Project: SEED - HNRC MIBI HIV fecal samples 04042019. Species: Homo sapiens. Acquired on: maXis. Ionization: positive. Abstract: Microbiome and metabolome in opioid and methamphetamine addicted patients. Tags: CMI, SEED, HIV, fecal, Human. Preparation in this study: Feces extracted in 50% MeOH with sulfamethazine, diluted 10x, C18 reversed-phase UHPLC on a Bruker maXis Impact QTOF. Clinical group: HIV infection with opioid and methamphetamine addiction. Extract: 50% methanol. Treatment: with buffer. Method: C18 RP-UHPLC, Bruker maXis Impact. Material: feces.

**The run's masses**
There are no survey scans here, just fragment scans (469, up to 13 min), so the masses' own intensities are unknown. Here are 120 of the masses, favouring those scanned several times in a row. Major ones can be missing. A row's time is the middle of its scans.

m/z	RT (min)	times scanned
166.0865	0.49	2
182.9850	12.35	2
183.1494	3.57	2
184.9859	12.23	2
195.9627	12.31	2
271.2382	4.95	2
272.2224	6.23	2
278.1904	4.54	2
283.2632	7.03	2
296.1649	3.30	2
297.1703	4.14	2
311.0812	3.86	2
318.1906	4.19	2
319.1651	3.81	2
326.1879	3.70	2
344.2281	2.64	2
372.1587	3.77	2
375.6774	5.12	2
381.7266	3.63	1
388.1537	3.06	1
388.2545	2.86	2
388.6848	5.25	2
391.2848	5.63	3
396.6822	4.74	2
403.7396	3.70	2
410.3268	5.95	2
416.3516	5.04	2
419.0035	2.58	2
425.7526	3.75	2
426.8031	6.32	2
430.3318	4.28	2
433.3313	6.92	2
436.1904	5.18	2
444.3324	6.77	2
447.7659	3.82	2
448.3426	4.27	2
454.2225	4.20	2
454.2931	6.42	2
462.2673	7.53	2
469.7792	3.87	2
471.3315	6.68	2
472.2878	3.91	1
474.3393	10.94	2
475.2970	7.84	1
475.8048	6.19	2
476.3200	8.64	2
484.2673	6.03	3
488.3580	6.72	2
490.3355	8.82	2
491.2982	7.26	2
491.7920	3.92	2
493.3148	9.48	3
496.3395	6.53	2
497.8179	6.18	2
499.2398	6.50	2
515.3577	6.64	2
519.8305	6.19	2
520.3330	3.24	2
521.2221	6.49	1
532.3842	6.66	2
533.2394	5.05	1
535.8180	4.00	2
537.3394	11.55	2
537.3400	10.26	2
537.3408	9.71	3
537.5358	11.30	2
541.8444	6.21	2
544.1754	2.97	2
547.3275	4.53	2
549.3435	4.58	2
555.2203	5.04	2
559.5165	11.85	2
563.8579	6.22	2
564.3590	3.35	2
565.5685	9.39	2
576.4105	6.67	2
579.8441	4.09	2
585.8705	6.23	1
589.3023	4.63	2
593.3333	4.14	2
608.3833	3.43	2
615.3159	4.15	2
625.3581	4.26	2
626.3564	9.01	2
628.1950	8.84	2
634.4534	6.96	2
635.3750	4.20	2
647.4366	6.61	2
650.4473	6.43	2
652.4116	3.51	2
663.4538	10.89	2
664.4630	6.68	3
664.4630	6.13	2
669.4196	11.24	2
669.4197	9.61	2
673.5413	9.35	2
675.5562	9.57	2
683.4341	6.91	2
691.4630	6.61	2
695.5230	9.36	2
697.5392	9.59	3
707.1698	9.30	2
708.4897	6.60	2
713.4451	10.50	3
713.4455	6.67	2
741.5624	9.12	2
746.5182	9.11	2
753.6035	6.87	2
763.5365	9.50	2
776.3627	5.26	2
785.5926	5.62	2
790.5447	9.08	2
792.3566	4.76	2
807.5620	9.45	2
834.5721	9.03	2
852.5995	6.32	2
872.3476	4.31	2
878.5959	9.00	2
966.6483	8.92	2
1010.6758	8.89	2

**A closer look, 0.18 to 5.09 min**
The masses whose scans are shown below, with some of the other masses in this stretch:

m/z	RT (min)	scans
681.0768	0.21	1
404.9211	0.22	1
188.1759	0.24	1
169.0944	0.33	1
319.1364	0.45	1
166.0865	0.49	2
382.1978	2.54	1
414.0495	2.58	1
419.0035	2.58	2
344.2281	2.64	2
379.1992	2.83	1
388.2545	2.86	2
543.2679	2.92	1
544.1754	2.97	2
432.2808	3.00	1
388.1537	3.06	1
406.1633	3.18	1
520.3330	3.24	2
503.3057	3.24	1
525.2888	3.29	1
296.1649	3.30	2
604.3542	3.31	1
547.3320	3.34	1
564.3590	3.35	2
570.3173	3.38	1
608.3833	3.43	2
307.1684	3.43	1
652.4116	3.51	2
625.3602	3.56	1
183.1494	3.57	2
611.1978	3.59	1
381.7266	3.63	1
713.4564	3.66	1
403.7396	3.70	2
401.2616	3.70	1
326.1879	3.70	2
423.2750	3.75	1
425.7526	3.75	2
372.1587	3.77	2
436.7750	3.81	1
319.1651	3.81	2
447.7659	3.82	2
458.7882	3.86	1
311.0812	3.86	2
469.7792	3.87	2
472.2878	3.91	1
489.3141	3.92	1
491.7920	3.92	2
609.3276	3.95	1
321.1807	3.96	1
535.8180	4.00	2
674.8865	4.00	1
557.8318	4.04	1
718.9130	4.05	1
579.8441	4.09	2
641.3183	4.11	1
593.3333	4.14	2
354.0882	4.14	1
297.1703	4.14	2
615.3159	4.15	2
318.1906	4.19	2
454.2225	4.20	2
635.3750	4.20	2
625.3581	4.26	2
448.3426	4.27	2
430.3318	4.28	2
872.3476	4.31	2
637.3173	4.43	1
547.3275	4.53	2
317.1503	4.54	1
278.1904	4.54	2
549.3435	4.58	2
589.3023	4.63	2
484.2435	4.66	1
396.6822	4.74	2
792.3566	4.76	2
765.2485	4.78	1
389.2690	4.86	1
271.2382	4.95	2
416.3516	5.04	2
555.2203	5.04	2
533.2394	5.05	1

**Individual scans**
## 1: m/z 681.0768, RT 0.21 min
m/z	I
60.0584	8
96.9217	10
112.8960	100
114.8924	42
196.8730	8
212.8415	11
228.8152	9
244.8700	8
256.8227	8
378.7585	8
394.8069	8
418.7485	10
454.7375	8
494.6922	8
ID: Likely inorganic or metal-containing ion.

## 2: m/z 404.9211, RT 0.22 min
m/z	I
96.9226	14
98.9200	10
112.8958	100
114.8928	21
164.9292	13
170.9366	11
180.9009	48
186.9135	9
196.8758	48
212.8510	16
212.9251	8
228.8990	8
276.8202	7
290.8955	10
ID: Likely inorganic or metal-containing ion.

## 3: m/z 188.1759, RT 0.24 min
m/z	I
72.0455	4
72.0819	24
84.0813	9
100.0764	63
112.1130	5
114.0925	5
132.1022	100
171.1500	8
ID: The ion is C9H22N3O+. A better scan would help confirm this. Much of the strong signal is not assigned to this ion.

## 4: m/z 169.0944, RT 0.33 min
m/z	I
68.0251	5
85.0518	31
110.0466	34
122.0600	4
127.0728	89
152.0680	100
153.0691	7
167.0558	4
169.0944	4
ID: [M+H]+ of C4H8N8; best candidate, uncertain: 2-(4,6-diamino-1,3,5-triazin-2-yl)guanidine, NC(N)=Nc1nc(N)nc(N)n1.
Candidates for C4H8N8 [M+H]+, with the chance of each: 2-(4,6-diamino-1,3,5-triazin-2-yl)guanidine, NC(N)=Nc1nc(N)nc(N)n1 (67%); other (33%)

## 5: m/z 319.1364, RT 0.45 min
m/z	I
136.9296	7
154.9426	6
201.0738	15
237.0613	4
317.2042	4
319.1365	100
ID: Ion formula probably C12H24NaO8+.

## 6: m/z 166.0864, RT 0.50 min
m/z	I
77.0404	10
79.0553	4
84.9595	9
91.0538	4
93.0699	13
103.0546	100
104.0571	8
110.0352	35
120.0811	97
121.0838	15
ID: [M+H]+ of C9H11NO2; best candidate, uncertain: Phenylalanine, NC(Cc1ccccc1)C(=O)O.
Candidates for C9H11NO2 [M+H]+, with the chance of each: Phenylalanine, NC(Cc1ccccc1)C(=O)O (65%); other (35%)
Assigned peaks: 79.0553 C6H7+ (C3H5NO2 lost); 91.0538 C7H7+ (C2H5NO2 lost); 93.0699 C7H9+ (C2H3NO2 lost); 103.0546 C8H7+ (CH5NO2 lost); 120.0811 C8H10N+ (CH2O2 lost)

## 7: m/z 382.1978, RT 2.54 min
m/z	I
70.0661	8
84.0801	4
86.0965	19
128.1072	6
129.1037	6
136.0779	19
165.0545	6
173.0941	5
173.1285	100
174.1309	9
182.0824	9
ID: Likely formula C18H27N3O6 ([M+H]+, ion C18H28N3O6+). Likely class: Polypeptides.
Candidates for C18H27N3O6 [M+H]+, with the chance of each: Ser-Leu-Tyr, CC(C)CC(NC(=O)C(N)CO)C(=O)NC(Cc1ccc(O)cc1)C(=O)O (6%); Ser-Ile-Tyr, CCC(C)C(NC(=O)C(N)CO)C(=O)NC(Cc1ccc(O)cc1)C(=O)O (4%); other (90%)
Assigned peaks: 70.0661 C4H8N+; 84.0801 C5H10N+; 86.0965 C5H12N+; 128.1072 C7H14NO+; 165.0545 C9H9O3+; 173.1285 C8H17N2O2+

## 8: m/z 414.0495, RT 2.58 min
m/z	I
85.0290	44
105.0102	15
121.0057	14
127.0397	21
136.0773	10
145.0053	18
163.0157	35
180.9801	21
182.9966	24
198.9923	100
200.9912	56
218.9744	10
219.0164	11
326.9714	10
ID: [M+NH4]+ of C12H19Cl3O8; probably Sucralose, OCC1OC(OC2(CCl)OC(CCl)C(O)C2O)C(O)C(O)C1Cl or a near isomer. Likely class: Organooxygen compounds.
Candidates for C12H19Cl3O8 [M+NH4]+, with the chance of each: Sucralose, OCC1OC(OC2(CCl)OC(CCl)C(O)C2O)C(O)C(O)C1Cl (19%); OCC1OC(CCl)(OC2OC(CCl)C(Cl)C(O)C2O)C(O)C1O (15%); OCC1(OC2OC(CCl)C(Cl)C(O)C2O)OC(CCl)C(O)C1O (15%); OC1C(CCl)OC(OC2(CCl)OC(CCl)C(O)C2O)C(O)C1O (10%); CC1(OC2OC(CO)C(Cl)C(O)C2O)OC(C(Cl)Cl)C(O)C1O (8%); other (33%)
Assigned peaks: 85.0290 C4H5O2+; 105.0102 C4H6ClO+; 121.0057 C4H6ClO2+; 127.0397 C6H7O3+; 145.0053 C6H6ClO2+; 163.0157 C6H8ClO3+; 198.9923 C6H9Cl2O3+

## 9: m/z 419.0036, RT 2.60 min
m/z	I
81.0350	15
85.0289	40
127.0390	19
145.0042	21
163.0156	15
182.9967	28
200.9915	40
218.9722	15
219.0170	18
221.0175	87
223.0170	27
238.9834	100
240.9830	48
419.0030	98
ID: Appears at about the same time as scan 8, and together they fit one molecule, C12H19Cl3O8, as [M+NH4]+ there and [M+Na]+ here. So this ion is probably C12H19Cl3NaO8+.

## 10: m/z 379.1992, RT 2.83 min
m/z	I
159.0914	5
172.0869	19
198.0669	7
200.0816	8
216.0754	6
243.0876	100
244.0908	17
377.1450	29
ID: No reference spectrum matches. No formula scored well. Small ions: 172.0869 C10H10N3+, 159.0914 C10H11N2+.

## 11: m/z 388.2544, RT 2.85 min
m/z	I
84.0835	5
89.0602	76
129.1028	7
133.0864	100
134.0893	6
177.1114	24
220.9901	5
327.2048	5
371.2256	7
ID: Likely Octaethylene glycol, OCCOCCOCCOCCOCCOCCOCCOCCO (C16H34O9, [M+NH4]+). Likely class: Organooxygen compounds. A better scan would help confirm this.
Candidates for C16H34O9 [M+NH4]+, with the chance of each: Octaethylene glycol, OCCOCCOCCOCCOCCOCCOCCOCCO (82%); other (18%)
Assigned peaks: 89.0602 C4H9O2+; 133.0864 C6H13O3+; 177.1114 C8H17O4+

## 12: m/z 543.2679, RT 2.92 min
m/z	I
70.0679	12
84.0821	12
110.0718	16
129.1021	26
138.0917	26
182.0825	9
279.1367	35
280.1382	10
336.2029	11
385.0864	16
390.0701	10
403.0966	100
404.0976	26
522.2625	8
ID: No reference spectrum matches. No formula scored well. Small ions: 138.0917 C8H12NO+, 129.1021 C6H13N2O+.

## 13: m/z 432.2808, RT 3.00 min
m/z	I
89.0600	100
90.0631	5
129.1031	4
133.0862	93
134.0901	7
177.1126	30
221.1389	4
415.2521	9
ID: Likely Nonaethylene glycol, OCCOCCOCCOCCOCCOCCOCCOCCOCCO (C18H38O10, [M+NH4]+). Likely class: Organooxygen compounds.
Candidates for C18H38O10 [M+NH4]+, with the chance of each: Nonaethylene glycol, OCCOCCOCCOCCOCCOCCOCCOCCOCCO (87%); other (13%)
Assigned peaks: 89.0600 C4H9O2+; 133.0862 C6H13O3+; 177.1126 C8H17O4+; 221.1389 C10H21O5+

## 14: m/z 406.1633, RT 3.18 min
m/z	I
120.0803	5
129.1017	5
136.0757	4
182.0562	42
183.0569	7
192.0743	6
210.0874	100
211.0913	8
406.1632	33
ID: Ion formula probably C19H25ClN5O3+.
Assigned peaks: 120.0803 C8H10N+; 129.1017 C6H13N2O+; 136.0757 C8H10NO+; 182.0562 C7H8N3O3+; 210.0874 C9H12N3O3+ (C10H13ClN2 lost); 406.1632 precursor

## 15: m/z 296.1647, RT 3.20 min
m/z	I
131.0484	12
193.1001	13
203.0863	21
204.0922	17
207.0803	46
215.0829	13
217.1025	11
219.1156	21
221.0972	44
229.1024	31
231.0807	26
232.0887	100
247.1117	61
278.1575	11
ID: The ion is C19H22NO2+. A better scan would help confirm this.
Assigned peaks: 131.0484 C9H7O+ (C10H15NO lost); 203.0863 C16H11+; 207.0803 C15H11O+ (C4H11NO lost); 221.0972 C16H13O+ (C3H9NO lost); 232.0887 C17H12O+•; 247.1117 C18H15O+

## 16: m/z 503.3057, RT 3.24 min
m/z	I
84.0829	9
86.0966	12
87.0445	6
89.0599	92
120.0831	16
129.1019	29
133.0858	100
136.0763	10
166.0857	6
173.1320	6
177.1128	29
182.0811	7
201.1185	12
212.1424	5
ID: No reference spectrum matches. No formula scored well. Small ions: 173.1320 C13H17+, 136.0763 C8H10NO+, 133.0858 C6H13O3+, 129.1019 C6H13N2O+, 89.0599 C4H9O2+, 87.0445 C4H7O2+, 86.0966 C5H12N+. Possible markers: 133.0858 (polyethylene glycol unit), 89.0599 (polyethylene glycol unit).

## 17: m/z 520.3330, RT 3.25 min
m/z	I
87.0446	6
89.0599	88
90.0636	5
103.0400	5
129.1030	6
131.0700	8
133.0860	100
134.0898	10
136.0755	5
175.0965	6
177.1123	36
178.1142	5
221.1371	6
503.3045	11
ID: C22H46O12, seen as [M+NH4]+; assigned to undecaethylene glycol, OCCOCCOCCOCCOCCOCCOCCOCCOCCOCCOCCO. Likely class: Organooxygen compounds.
Candidates for C22H46O12 [M+NH4]+, with the chance of each: undecaethylene glycol, OCCOCCOCCOCCOCCOCCOCCOCCOCCOCCOCCO (93%); other (7%)
Assigned peaks: 87.0446 C4H7O2+; 89.0599 C4H9O2+; 103.0400 C4H7O3+; 131.0700 C6H11O3+; 133.0860 C6H13O3+; 175.0965 C8H15O4+; 177.1123 C8H17O4+

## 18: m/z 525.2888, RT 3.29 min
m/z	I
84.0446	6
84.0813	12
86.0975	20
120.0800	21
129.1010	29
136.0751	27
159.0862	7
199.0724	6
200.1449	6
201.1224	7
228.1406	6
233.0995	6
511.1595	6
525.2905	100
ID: Appears at about the same time as scan 17, and the two masses fit one molecule, C22H46O12, as [M+NH4]+ there and [M+Na]+ here. From this scan alone: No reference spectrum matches. No formula scored well. Small ions: 84.0813 C5H10N+, 84.0446 C4H6NO+. Possible markers: 84.0813 (lysine or pipecolate immonium), 84.0446 (glutamate or glutamine fragment).

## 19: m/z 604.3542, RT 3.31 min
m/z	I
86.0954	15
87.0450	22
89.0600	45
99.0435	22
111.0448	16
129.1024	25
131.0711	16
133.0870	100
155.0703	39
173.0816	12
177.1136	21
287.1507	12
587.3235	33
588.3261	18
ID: Likely formula C26H50O14 ([M+NH4]+, ion C26H54NO14+). A better scan would help confirm this.
Assigned peaks: 87.0450 C4H7O2+; 89.0600 C4H9O2+; 99.0435 C5H7O2+; 111.0448 C6H7O2+; 131.0711 C6H11O3+; 133.0870 C6H13O3+; 155.0703 C8H11O3+; 173.0816 C8H13O4+

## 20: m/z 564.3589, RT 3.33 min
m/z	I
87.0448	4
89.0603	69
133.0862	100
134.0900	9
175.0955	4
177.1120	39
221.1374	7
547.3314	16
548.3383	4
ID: C24H50O13, seen as [M+NH4]+. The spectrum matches dodecaethylene glycol, C(CO)OCCOCCOCCOCCOCCOCCOCCOCCOCCOCCOCCO (MSI level 2). Belongs to Organic oxygen compounds > Organooxygen compounds.
Assigned peaks: 87.0448 C4H7O2+; 89.0603 C4H9O2+; 133.0862 C6H13O3+; 177.1120 C8H17O4+; 547.3314 C24H51O13+ (NH3 lost)

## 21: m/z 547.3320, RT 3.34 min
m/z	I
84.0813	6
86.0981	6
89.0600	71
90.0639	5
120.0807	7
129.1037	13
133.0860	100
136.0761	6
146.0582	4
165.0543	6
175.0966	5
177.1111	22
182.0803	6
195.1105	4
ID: Elutes with scan 20, and the two masses fit one molecule, C24H50O13, as [M+NH4]+ there and [M+H]+ here. Going by this scan only: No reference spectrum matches. No formula scored well. Small ions: 136.0761 C8H10NO+, 133.0860 C6H13O3+, 120.0807 C8H10N+, 89.0600 C4H9O2+, 84.0813 C5H10N+. Possible markers: 133.0860 (polyethylene glycol unit), 89.0600 (polyethylene glycol unit).

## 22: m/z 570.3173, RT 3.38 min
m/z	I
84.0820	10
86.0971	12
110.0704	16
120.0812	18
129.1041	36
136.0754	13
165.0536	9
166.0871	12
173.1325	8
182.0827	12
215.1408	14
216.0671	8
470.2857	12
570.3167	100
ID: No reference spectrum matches. No formula scored well. Small ions: 173.1325 C13H17+, 136.0754 C8H10NO+, 120.0812 C8H10N+. Possible markers: 136.0754 (tyrosine immonium), 120.0812 (phenylalanine immonium).

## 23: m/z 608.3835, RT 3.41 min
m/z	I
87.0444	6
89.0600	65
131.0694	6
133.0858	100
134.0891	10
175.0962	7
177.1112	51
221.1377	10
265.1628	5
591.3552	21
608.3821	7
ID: Likely HO-PEG13-OH, OCCOCCOCCOCCOCCOCCOCCOCCOCCOCCOCCOCCOCCO (C26H54O14, [M+NH4]+). Likely class: Organooxygen compounds.
Candidates for C26H54O14 [M+NH4]+, with the chance of each: HO-PEG13-OH, OCCOCCOCCOCCOCCOCCOCCOCCOCCOCCOCCOCCOCCO (85%); other (15%)
Assigned peaks: 87.0444 C4H7O2+; 89.0600 C4H9O2+; 131.0694 C6H11O3+; 133.0858 C6H13O3+; 175.0962 C8H15O4+; 221.1377 C10H21O5+; 608.3821 precursor

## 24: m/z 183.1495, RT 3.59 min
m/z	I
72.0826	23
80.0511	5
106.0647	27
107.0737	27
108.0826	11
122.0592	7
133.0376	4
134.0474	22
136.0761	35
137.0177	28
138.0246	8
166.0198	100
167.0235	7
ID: Ion formula probably C10H19N2O+. This spectrum alone may not be enough to confirm it. Much of the strong signal is not assigned to this ion.

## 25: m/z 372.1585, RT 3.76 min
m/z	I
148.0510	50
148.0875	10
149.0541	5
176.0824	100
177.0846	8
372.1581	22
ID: Level 2: Trazodone | C19H22ClN5O | [M+H]+ | O=c1n(CCCN2CCN(c3cccc(Cl)c3)CC2)nc2ccccn12 Isomers are not excluded. Compound class: Organoheterocyclic compounds / Diazinanes.
Assigned peaks: 148.0510 C7H6N3O+; 148.0875 C8H10N3+; 176.0824 C9H10N3O+ (C10H13ClN2 lost); 372.1581 precursor

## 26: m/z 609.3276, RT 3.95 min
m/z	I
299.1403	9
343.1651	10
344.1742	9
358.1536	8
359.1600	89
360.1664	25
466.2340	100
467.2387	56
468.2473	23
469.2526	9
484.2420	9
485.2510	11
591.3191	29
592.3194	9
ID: Likely formula C33H44N4O7 ([M+H]+, ion C33H45N4O7+). Likely class: Tetrapyrroles and derivatives.
Assigned peaks: 299.1403 C17H19N2O3+; 343.1651 C19H23N2O4+; 359.1600 C19H23N2O5+; 466.2340 C26H32N3O5+ (C7H13NO2 lost); 485.2510 C26H35N3O6+•; 591.3191 C33H43N4O6+ (H2O lost)

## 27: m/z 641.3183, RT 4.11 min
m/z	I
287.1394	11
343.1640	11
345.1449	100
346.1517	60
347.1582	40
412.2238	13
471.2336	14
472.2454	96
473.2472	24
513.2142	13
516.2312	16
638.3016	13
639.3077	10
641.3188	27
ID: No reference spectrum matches. No formula scored well.

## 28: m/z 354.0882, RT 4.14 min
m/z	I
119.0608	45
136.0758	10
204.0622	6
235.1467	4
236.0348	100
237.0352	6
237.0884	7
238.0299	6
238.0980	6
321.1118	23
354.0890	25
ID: Likely Cc1c(OCC(F)(F)F)ccnc1CSc1nc2ccccc2[nH]1 (C16H14F3N3OS, [M+H]+). Likely class: Benzimidazoles.
Candidates for C16H14F3N3OS [M+H]+, with the chance of each: Cc1c(OCC(F)(F)F)ccnc1CSc1nc2ccccc2[nH]1 (81%); other (19%)
Assigned peaks: 136.0758 C8H10NO+; 204.0622 C12H8F2N+ (C4H7FN2OS lost); 237.0884 C14H12F3+ (C2H3N3OS lost); 238.0980 C14H12N3O+ (C2H3F3S lost); 354.0890 precursor

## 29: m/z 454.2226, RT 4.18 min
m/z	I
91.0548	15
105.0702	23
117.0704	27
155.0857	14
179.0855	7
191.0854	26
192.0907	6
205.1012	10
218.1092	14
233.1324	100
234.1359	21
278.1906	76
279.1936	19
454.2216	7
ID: Likely C[N+](C)(CCC=C1c2ccccc2CCc2ccccc21)C1OC(C(=O)[O-])C(O)C(O)C1O (C26H31NO6, [M+H]+).
Candidates for C26H31NO6 [M+H]+, with the chance of each: C[N+](C)(CCC=C1c2ccccc2CCc2ccccc21)C1OC(C(=O)[O-])C(O)C(O)C1O (77%); other (23%)
Assigned peaks: 91.0548 C7H7+ benzyl/tropylium; 105.0702 C8H9+; 117.0704 C9H9+; 155.0857 C12H11+; 179.0855 C14H11+; 191.0854 C15H11+; 205.1012 C16H13+; 218.1092 C17H14+•; 233.1324 C18H17+; 278.1906 C20H24N+ (C6H8O6 lost); 454.2216 precursor

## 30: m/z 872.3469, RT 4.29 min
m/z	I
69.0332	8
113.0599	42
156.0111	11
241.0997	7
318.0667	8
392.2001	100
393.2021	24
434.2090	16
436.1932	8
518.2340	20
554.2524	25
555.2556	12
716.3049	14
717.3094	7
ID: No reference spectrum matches. No formula scored well. Small ions: 113.0599 C6H9O2+, 69.0332 C4H5O+.

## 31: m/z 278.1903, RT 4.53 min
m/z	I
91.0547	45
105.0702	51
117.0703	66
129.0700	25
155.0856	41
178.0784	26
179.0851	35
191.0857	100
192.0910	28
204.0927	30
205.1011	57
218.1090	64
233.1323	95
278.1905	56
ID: The ion is C20H24N+. Likely class: Dibenzocycloheptenes.
Assigned peaks: 91.0547 C7H7+ (C13H17N lost); 105.0702 C8H9+ (C12H15N lost); 117.0703 C9H9+ (C11H15N lost); 129.0700 C10H9+ (C10H15N lost); 155.0856 C12H11+ (C8H13N lost); 178.0784 C14H10+•; 179.0851 C14H11+ (C6H13N lost); 191.0857 C15H11+ (C5H13N lost); 204.0927 C16H12+•; 205.1011 C16H13+ (C4H11N lost); 218.1090 C17H14+•; 233.1323 C18H17+ (C2H7N lost); 278.1905 precursor

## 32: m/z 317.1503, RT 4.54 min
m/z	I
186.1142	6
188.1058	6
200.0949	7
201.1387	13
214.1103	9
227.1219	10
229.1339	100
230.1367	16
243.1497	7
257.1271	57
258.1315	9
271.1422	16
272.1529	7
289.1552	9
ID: Likely formula C17H20N2O4 ([M+H]+, ion C17H21N2O4+).
Assigned peaks: 201.1387 C13H17N2+ (C4H4O4 lost); 229.1339 C14H17N2O+ (C3H4O3 lost); 243.1497 C15H19N2O+ (C2H2O3 lost); 289.1552 C16H21N2O3+ (CO lost)

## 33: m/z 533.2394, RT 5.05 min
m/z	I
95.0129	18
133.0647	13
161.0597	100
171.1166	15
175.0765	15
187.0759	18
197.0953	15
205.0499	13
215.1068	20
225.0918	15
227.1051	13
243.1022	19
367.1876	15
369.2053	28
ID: Likely formula C28H36O10 ([M+H]+, ion C28H37O10+).
Candidates for C28H36O10 [M+H]+, with the chance of each: Nomilinic acid, CC(=O)OC(CC(=O)O)C1(C)C(C(C)(C)O)CC(=O)C2(C)C1CCC1(C)C(c3ccoc3)OC(=O)C3OC312 (48%); CC(=O)OC(C)(C)C1C(=O)CC2(C)C(CCC3(C)C(c4ccoc4)OC(=O)C4OC432)C1(C)C(O)CC(=O)O (6%); CC(=O)OC1CC2C(C)(C)OC(=O)CC(O)C2(C)C2C(O)CC3(C)C(c4ccoc4)OC(=O)C4OC43C12C (5%); other (41%)
Assigned peaks: 95.0129 C5H3O2+; 133.0647 C9H9O+; 161.0597 C10H9O2+; 171.1166 C13H15+; 187.0759 C12H11O2+; 197.0953 C14H13O+; 205.0499 C11H9O4+; 215.1068 C14H15O2+; 225.0918 C15H13O2+; 243.1022 C15H15O3+; 369.2053 C23H29O4+ (C5H8O6 lost)

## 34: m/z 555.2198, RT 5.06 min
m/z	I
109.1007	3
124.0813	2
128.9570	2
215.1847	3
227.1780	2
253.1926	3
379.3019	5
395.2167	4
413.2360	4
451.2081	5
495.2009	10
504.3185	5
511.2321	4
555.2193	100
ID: Appears at about the same time as scan 33, and the two masses fit one molecule, C28H36O10, as [M+H]+ there and [M+Na]+ here. The ion is then C28H36NaO10+.
Assigned peaks: 109.1007 C8H13+; 451.2081 C25H32NaO6+ (C3H4O4 lost); 511.2321 C27H36NaO8+ (CO2 lost); 555.2193 precursor

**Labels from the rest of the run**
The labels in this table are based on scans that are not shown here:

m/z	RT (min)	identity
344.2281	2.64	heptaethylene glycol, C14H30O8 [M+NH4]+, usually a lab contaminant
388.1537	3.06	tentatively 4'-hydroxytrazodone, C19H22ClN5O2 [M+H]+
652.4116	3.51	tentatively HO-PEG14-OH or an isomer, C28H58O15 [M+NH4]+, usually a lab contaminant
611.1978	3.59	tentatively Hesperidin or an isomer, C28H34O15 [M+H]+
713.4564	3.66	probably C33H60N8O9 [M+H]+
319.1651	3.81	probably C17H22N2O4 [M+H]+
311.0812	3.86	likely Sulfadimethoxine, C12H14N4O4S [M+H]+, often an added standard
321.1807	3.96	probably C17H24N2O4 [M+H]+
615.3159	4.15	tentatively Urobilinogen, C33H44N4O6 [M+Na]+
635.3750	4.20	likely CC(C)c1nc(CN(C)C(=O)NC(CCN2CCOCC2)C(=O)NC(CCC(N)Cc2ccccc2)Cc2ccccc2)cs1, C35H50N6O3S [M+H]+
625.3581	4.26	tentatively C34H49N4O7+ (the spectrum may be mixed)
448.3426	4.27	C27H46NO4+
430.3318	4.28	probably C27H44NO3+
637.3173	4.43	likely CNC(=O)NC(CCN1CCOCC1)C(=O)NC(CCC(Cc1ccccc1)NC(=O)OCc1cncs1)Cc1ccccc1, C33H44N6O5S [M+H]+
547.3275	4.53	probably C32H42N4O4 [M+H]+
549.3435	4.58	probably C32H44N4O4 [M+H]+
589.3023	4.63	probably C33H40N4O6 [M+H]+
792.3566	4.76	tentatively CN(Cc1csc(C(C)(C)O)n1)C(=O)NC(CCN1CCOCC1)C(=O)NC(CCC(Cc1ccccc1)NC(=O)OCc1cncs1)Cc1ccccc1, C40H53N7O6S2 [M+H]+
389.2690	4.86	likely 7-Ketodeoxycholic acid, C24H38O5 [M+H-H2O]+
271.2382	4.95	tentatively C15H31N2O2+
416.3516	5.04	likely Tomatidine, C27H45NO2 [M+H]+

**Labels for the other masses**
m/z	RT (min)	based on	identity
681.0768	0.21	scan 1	probably an inorganic or metal-containing ion
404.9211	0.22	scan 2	probably an inorganic or metal-containing ion
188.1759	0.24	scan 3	probably C9H22N3O+ (the spectrum may be mixed)
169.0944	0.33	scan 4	tentatively 2-(4,6-diamino-1,3,5-triazin-2-yl)guanidine, C4H8N8 [M+H]+
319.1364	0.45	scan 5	tentatively C12H24NaO8+
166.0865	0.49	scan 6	tentatively Phenylalanine, C9H11NO2 [M+H]+
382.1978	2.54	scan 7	probably C18H27N3O6 [M+H]+
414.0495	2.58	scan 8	likely Sucralose or an isomer, C12H19Cl3O8 [M+NH4]+
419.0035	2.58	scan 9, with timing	probably [M+Na]+ of the molecule that gives 414.0495 (likely Sucralose or an isomer)
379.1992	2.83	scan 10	no label
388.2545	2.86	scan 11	likely Octaethylene glycol, C16H34O9 [M+NH4]+, usually a lab contaminant
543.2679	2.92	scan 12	no label
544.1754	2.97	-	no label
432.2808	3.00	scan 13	likely Nonaethylene glycol, C18H38O10 [M+NH4]+, usually a lab contaminant
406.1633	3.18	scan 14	tentatively C19H25ClN5O3+
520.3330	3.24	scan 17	undecaethylene glycol, C22H46O12 [M+NH4]+, usually a lab contaminant
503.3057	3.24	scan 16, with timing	probably [M+H]+ of the molecule that gives 520.3330 (undecaethylene glycol), usually a lab contaminant
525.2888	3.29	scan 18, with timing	probably [M+Na]+ of the molecule that gives 520.3330 (undecaethylene glycol), usually a lab contaminant
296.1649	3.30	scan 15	probably C19H22NO2+
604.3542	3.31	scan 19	probably C26H50O14 [M+NH4]+
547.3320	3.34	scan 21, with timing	probably [M+H]+ of the molecule that gives 564.3590 (putatively dodecaethylene glycol), usually a lab contaminant
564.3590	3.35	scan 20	putatively dodecaethylene glycol, C24H50O13 [M+NH4]+, usually a lab contaminant
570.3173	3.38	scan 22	no label
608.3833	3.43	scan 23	likely HO-PEG13-OH, C26H54O14 [M+NH4]+, usually a lab contaminant
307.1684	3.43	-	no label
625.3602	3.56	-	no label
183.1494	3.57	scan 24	tentatively C10H19N2O+ (the spectrum may be mixed)
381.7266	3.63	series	probably an ethoxylated polymer, in a series 44.026 Da apart in neutral mass
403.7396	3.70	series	probably an ethoxylated polymer, in a series 44.026 Da apart in neutral mass
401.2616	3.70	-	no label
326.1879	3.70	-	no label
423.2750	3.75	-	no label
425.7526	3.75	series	probably an ethoxylated polymer, in a series 44.026 Da apart in neutral mass
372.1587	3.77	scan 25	putatively Trazodone, C19H22ClN5O [M+H]+
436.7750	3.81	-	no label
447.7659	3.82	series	probably an ethoxylated polymer, in a series 44.026 Da apart in neutral mass
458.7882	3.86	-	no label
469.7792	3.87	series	probably an ethoxylated polymer, in a series 44.026 Da apart in neutral mass
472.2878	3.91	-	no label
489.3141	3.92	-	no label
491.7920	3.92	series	probably an ethoxylated polymer, in a series 44.026 Da apart in neutral mass
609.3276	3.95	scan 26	probably C33H44N4O7 [M+H]+
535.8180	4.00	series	probably an ethoxylated polymer, in a series 44.026 Da apart in neutral mass
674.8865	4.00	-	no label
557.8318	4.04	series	probably an ethoxylated polymer, in a series 44.026 Da apart in neutral mass
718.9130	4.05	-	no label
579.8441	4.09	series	probably an ethoxylated polymer, in a series 44.026 Da apart in neutral mass
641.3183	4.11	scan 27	no label
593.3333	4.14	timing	probably [M+H]+ of the molecule that gives 615.3159 (tentatively Urobilinogen)
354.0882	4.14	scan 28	likely Cc1c(OCC(F)(F)F)ccnc1CSc1nc2ccccc2[nH]1, C16H14F3N3OS [M+H]+
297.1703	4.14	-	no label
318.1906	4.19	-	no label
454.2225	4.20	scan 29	likely C[N+](C)(CCC=C1c2ccccc2CCc2ccccc21)C1OC(C(=O)[O-])C(O)C(O)C1O, C26H31NO6 [M+H]+
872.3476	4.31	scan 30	no label
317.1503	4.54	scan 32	probably C17H20N2O4 [M+H]+
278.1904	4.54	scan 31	C20H24N+
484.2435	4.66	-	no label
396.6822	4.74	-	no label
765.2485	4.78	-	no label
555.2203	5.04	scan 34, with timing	probably [M+Na]+ of the molecule that gives 533.2394 (C28H36O10)
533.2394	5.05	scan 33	probably C28H36O10 [M+H]+

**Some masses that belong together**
- At 2.58 min, 2 masses probably come from one molecule, likely Sucralose or an isomer (C12H19Cl3O8): 414.0495 [M+NH4]+ and 419.0035 [M+Na]+.
- At 3.24 min, 3 masses probably come from one molecule, undecaethylene glycol (C22H46O12), usually a lab contaminant: 520.3330 [M+NH4]+, 503.3057 [M+H]+ and 525.2888 [M+Na]+.
- At 3.35 min, 2 masses probably come from one molecule, putatively dodecaethylene glycol (C24H50O13), usually a lab contaminant: 564.3590 [M+NH4]+ and 547.3320 [M+H]+.
- At 4.15 min, 2 masses probably come from one molecule, tentatively Urobilinogen (C33H44N4O6): 615.3159 [M+Na]+ and 593.3333 [M+H]+.
- At 5.05 min, 2 masses probably come from one molecule, C28H36O10: 533.2394 [M+H]+ and 555.2203 [M+Na]+.